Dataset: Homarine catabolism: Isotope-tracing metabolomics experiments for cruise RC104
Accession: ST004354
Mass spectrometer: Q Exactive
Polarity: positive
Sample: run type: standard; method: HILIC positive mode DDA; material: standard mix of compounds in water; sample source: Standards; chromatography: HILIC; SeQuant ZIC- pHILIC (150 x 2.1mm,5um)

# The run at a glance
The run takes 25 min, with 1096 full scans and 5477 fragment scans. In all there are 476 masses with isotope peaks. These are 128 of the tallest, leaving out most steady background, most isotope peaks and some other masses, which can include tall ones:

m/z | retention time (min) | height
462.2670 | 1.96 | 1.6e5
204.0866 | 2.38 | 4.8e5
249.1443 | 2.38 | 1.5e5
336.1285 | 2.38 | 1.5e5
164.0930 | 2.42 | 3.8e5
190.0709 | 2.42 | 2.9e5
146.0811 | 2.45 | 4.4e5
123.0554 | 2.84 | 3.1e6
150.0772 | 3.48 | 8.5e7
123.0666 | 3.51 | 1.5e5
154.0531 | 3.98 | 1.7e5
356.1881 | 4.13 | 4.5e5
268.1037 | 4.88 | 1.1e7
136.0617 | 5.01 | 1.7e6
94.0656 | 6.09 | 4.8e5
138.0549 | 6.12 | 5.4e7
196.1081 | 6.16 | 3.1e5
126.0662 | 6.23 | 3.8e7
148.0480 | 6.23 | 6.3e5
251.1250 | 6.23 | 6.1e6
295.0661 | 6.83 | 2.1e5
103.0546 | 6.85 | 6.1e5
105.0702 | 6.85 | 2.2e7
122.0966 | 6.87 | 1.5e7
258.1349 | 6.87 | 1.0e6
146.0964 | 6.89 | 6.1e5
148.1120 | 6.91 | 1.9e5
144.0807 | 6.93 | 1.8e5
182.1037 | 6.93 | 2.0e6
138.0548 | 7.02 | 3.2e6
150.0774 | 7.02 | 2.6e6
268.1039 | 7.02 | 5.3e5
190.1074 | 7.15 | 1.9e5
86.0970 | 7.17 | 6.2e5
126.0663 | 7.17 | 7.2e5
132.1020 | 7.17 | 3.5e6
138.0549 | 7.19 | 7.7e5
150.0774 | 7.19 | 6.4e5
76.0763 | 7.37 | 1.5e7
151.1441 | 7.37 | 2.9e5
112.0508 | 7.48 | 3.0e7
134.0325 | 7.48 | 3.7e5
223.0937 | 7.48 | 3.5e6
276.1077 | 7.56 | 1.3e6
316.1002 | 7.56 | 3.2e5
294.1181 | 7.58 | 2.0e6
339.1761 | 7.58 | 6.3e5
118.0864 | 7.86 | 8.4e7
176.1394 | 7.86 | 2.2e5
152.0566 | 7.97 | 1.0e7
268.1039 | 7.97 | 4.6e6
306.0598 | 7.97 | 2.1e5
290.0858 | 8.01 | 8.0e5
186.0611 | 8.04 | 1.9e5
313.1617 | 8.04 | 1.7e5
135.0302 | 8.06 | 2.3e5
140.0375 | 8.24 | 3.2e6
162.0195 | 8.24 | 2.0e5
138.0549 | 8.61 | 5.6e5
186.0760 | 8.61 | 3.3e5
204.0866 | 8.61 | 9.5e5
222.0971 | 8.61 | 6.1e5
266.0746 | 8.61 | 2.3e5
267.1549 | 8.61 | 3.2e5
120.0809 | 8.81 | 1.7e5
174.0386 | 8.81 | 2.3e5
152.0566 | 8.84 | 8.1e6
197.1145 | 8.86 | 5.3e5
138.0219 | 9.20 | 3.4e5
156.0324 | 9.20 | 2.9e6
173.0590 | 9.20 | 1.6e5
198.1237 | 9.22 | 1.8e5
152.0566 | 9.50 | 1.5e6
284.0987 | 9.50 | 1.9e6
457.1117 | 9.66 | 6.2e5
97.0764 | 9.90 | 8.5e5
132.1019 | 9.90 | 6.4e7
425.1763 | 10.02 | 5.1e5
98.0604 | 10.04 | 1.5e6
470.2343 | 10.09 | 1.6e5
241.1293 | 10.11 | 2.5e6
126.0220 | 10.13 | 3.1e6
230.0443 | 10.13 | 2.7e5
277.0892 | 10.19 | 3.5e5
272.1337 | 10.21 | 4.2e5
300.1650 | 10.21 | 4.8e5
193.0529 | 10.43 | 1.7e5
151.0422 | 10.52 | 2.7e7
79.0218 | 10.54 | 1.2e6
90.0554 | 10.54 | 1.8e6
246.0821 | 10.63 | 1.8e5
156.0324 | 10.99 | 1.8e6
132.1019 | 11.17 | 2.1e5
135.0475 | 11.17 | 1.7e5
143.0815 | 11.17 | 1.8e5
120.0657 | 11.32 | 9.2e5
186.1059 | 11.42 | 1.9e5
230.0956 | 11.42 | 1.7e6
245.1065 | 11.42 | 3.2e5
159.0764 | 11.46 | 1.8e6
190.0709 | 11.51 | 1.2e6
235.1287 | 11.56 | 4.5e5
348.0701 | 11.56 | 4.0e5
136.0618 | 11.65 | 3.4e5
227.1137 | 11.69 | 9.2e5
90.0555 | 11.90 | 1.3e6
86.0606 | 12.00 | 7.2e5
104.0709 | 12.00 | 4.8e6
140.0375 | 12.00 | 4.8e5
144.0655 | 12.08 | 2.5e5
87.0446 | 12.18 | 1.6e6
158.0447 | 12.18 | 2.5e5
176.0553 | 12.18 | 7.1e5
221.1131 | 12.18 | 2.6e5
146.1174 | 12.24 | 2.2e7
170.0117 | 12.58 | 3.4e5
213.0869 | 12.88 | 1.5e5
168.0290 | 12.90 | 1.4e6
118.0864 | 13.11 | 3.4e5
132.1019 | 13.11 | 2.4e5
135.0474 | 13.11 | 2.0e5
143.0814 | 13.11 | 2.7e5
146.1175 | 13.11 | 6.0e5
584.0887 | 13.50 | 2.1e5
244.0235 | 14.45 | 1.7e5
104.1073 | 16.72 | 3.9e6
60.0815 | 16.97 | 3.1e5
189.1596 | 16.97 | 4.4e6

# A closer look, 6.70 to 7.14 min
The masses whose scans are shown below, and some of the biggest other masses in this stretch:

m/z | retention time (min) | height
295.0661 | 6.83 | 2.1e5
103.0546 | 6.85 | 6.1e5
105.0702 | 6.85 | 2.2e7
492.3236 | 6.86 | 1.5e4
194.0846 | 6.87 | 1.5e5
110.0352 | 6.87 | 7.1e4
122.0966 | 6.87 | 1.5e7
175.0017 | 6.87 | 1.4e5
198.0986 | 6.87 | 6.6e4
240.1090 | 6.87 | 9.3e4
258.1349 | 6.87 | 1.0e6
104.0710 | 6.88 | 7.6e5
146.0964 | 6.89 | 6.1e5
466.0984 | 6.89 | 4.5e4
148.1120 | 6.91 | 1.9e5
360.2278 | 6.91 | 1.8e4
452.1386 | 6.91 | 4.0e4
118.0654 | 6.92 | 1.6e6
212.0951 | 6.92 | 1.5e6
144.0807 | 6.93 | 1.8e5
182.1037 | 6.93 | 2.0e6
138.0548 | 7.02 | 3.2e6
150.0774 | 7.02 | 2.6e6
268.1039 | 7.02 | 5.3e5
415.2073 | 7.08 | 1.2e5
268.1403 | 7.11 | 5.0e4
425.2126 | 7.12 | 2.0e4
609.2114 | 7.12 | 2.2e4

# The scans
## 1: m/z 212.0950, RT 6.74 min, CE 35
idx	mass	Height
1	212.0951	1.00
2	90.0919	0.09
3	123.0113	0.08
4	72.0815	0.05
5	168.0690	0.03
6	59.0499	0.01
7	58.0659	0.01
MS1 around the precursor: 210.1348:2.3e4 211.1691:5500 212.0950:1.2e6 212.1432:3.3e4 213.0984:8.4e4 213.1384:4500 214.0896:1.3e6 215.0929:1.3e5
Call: The ion is C7H18NO4S+. (p = 1.00). Likely class: Organic sulfonic acids and derivatives.
Peak assignments:
58.0659 C3H8N+ (C4H10O4S lost)
59.0499 C3H7O+ (C4H11NO3S lost)
72.0815 C4H10N+ (C3H8O4S lost)
90.0919 C4H12NO+ (C3H6O3S lost)
123.0113 C3H7O3S+ (C4H11NO lost)
168.0690 C5H14NO3S+ (C2H4O lost)
212.0951 precursor

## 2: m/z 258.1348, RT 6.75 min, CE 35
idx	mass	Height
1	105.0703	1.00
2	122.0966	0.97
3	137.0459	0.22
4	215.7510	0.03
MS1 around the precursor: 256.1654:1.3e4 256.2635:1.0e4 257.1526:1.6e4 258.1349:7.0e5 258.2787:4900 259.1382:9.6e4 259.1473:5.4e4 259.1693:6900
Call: Formula candidates: C13H16N5O+ 0.89. The first would be C13H15N5O as [M+H]+. Assuming C13H16N5O+: fragments: 137.0459 C5H5N4O+, 122.0966 C8H12N+, 105.0703 C8H9+.

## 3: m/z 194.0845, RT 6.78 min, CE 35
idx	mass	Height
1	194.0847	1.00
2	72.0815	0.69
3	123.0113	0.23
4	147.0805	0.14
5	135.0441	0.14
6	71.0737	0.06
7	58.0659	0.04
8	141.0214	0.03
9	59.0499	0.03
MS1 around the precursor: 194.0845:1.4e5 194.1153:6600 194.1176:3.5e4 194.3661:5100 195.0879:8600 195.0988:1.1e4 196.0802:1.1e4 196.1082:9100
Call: Best ion formula, uncertain: C7H16NO3S+. (p = 0.77).
Peak assignments:
58.0659 C3H8N+ (C4H8O3S lost)
72.0815 C4H10N+ (C3H6O3S lost)
123.0113 C3H7O3S+ (C4H9N lost)
194.0847 precursor

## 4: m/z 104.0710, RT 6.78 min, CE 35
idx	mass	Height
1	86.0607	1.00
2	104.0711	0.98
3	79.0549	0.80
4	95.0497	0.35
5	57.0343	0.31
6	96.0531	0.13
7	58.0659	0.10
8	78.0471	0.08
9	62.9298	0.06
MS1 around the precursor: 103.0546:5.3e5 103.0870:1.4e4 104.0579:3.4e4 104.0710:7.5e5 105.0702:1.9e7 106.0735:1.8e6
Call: Neutral losses: H2O to 86.0607. Fragments with one fitting formula: 86.0607 C4H8NO+.

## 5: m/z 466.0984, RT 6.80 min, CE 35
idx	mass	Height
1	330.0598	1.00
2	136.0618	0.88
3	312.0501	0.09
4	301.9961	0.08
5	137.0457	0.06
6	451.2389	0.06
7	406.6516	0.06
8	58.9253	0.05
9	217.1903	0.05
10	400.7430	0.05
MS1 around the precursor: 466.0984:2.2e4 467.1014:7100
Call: Fragments with one fitting formula: 137.0457 C5H5N4O+, 136.0618 C5H6N5+.

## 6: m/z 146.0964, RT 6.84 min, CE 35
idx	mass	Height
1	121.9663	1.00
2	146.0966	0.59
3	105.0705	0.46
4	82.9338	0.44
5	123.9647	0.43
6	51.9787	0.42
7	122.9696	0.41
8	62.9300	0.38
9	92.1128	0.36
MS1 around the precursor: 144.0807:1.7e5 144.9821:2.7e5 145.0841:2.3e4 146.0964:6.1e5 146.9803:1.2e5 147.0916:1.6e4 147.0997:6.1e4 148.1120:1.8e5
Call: The ion is C10H12N+. This ion alone may not settle the call. Some main peaks are unassigned, so the spectrum may be mixed.

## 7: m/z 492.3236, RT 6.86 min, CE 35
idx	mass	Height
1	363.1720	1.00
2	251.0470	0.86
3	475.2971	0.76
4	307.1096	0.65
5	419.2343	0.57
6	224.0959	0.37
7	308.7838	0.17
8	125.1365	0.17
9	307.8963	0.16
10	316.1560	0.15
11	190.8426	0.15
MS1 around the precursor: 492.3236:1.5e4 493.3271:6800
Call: [M+NH4]+ of C28H43O4P; best candidate, uncertain: bis(2,4-ditert-butylphenyl) hydrogen phosphate, CC(C)(C)c1ccc(OP(=O)(O)Oc2ccc(C(C)(C)C)cc2C(C)(C)C)c(C(C)(C)C)c1. (p = 0.51). Likely class: Organic phosphoric acids and derivatives.
Structure candidates for C28H43O4P [M+NH4]+, most likely first:
bis(2,4-ditert-butylphenyl) hydrogen phosphate, CC(C)(C)c1ccc(OP(=O)(O)Oc2ccc(C(C)(C)C)cc2C(C)(C)C)c(C(C)(C)C)c1, p=51%
none of these, p=49%
Peak assignments:
251.0470 C12H12O4P+
307.1096 C16H20O4P+ (C12H27N lost)
363.1720 C20H28O4P+ (C8H19N lost)
475.2971 C28H44O4P+ (NH3 lost)

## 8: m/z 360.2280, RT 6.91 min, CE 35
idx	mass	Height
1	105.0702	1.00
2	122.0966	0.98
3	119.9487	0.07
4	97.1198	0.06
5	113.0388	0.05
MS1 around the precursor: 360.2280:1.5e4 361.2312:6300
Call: Best ion formula, uncertain: C20H30N3O3+. (p = 0.55).
Peak assignments:
105.0702 C8H9+
113.0388 C9H5+
122.0966 C8H12N+

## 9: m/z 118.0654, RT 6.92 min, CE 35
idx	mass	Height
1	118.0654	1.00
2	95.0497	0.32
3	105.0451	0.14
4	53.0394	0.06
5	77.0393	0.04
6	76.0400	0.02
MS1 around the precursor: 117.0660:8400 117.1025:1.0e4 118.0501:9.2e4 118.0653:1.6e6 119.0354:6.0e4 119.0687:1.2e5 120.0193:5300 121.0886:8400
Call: Best ion formula, uncertain: C8H8N+.

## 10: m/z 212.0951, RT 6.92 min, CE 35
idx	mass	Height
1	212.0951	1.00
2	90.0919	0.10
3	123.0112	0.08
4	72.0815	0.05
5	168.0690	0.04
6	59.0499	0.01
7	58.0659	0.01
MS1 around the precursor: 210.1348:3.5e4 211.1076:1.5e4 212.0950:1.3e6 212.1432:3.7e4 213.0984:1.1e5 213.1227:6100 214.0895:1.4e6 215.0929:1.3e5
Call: The ion is C7H18NO4S+. (p = 1.00). Likely class: Organic sulfonic acids and derivatives.
Peak assignments:
58.0659 C3H8N+ (C4H10O4S lost)
59.0499 C3H7O+ (C4H11NO3S lost)
72.0815 C4H10N+ (C3H8O4S lost)
90.0919 C4H12NO+ (C3H6O3S lost)
123.0112 C3H7O3S+ (C4H11NO lost)
168.0690 C5H14NO3S+ (C2H4O lost)
212.0951 precursor

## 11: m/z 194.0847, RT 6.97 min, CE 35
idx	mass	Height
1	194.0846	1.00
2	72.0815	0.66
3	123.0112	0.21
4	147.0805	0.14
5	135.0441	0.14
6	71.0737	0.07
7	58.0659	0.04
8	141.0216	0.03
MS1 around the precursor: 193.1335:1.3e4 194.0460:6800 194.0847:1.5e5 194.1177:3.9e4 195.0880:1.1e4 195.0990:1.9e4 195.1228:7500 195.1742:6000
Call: Best ion formula, uncertain: C7H16NO3S+. (p = 0.77).
Peak assignments:
58.0659 C3H8N+ (C4H8O3S lost)
72.0815 C4H10N+ (C3H6O3S lost)
123.0112 C3H7O3S+ (C4H9N lost)
194.0846 precursor

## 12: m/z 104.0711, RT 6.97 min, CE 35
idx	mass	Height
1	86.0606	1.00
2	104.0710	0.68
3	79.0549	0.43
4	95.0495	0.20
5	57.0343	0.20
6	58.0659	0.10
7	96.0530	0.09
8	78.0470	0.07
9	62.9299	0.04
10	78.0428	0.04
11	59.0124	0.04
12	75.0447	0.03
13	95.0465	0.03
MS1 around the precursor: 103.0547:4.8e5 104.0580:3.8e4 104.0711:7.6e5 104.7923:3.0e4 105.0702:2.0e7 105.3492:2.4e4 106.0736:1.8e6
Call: Neutral losses: H2O to 86.0606, CH2O2 to 58.0659. Fragments with one fitting formula: 86.0606 C4H8NO+.

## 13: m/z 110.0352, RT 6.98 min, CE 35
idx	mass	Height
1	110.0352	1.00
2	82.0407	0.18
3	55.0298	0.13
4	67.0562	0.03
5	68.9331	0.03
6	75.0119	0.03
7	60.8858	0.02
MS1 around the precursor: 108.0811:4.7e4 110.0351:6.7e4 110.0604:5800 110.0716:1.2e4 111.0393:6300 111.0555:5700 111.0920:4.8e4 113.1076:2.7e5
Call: C4H4N3O+; most likely C4H3N3O as [M+H]+. No structure assigned. This scan alone may not settle the call. (p = 0.87).
Structure candidates for C4H3N3O [M+H]+, most likely first:
1,3,5-triazine-2-carbaldehyde, O=Cc1ncncn1, p=9%
1,2,4-triazine-3-carbaldehyde, O=Cc1nccnn1, p=6%
4-iminopyrimidin-5-one, N=C1N=CN=CC1=O, p=6%
none of these, p=79%
Peak assignments:
55.0298 C2H3N2+ (C2HNO lost)
82.0407 C3H4N3+ (CO lost)
110.0352 precursor

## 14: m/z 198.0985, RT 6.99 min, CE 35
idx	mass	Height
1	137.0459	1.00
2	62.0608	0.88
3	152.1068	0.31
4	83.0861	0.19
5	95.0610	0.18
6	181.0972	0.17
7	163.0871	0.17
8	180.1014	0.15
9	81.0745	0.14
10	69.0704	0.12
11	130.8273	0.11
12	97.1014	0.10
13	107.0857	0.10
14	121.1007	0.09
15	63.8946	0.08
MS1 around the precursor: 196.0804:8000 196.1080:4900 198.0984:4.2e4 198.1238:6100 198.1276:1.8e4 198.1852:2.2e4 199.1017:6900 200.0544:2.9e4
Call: Fragments with one fitting formula: 137.0459 C5H5N4O+, 107.0857 C8H11+, 95.0610 C5H7N2+. The spectrum may be mixed.

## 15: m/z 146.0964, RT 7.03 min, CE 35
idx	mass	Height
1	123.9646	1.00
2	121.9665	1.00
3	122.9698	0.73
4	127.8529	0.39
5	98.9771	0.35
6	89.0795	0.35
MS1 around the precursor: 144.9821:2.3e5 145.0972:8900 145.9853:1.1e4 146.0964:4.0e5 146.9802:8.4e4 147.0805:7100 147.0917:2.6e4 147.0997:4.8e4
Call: The ion is C10H12N+. This ion alone may not settle the call. Some main peaks are unassigned, so the spectrum may be mixed.

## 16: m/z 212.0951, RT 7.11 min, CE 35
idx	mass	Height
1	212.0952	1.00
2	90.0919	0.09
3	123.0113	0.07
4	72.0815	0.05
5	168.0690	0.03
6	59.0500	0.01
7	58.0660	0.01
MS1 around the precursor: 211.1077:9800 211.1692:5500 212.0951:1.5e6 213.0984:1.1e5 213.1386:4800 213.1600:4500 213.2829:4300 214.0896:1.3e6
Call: The ion is C7H18NO4S+. (p = 1.00). Likely class: Organic sulfonic acids and derivatives.
Peak assignments:
58.0660 C3H8N+ (C4H10O4S lost)
59.0500 C3H7O+ (C4H11NO3S lost)
72.0815 C4H10N+ (C3H8O4S lost)
90.0919 C4H12NO+ (C3H6O3S lost)
123.0113 C3H7O3S+ (C4H11NO lost)
168.0690 C5H14NO3S+ (C2H4O lost)
212.0952 precursor

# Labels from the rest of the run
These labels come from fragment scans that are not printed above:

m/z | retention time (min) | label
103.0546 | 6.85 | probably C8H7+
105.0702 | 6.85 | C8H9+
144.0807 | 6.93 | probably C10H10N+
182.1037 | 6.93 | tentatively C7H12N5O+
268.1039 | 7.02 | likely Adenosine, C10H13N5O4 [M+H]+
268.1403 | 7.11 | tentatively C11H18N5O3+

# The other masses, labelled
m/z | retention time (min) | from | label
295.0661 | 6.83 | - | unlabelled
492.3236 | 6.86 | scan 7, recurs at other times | tentatively bis(2,4-ditert-butylphenyl) hydrogen phosphate, C28H43O4P [M+NH4]+, usually a lab contaminant (perhaps background, or a peak's tail)
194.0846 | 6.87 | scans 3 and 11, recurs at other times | tentatively C7H16NO3S+ (perhaps background, or a peak's tail)
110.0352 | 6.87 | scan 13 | probably C4H3N3O [M+H]+
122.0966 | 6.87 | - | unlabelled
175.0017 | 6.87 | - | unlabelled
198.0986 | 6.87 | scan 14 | unlabelled
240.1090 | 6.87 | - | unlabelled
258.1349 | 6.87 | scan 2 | unlabelled
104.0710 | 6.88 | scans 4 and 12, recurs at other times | unlabelled (perhaps background, or a peak's tail)
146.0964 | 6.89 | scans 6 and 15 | probably C10H12N+ (the spectrum may be mixed)
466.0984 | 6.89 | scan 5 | unlabelled
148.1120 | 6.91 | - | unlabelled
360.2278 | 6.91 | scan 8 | tentatively C20H30N3O3+
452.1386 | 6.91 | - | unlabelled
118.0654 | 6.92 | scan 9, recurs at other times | tentatively C8H8N+ (perhaps background, or a peak's tail)
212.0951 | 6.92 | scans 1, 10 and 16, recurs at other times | C7H18NO4S+ (perhaps background, or a peak's tail)
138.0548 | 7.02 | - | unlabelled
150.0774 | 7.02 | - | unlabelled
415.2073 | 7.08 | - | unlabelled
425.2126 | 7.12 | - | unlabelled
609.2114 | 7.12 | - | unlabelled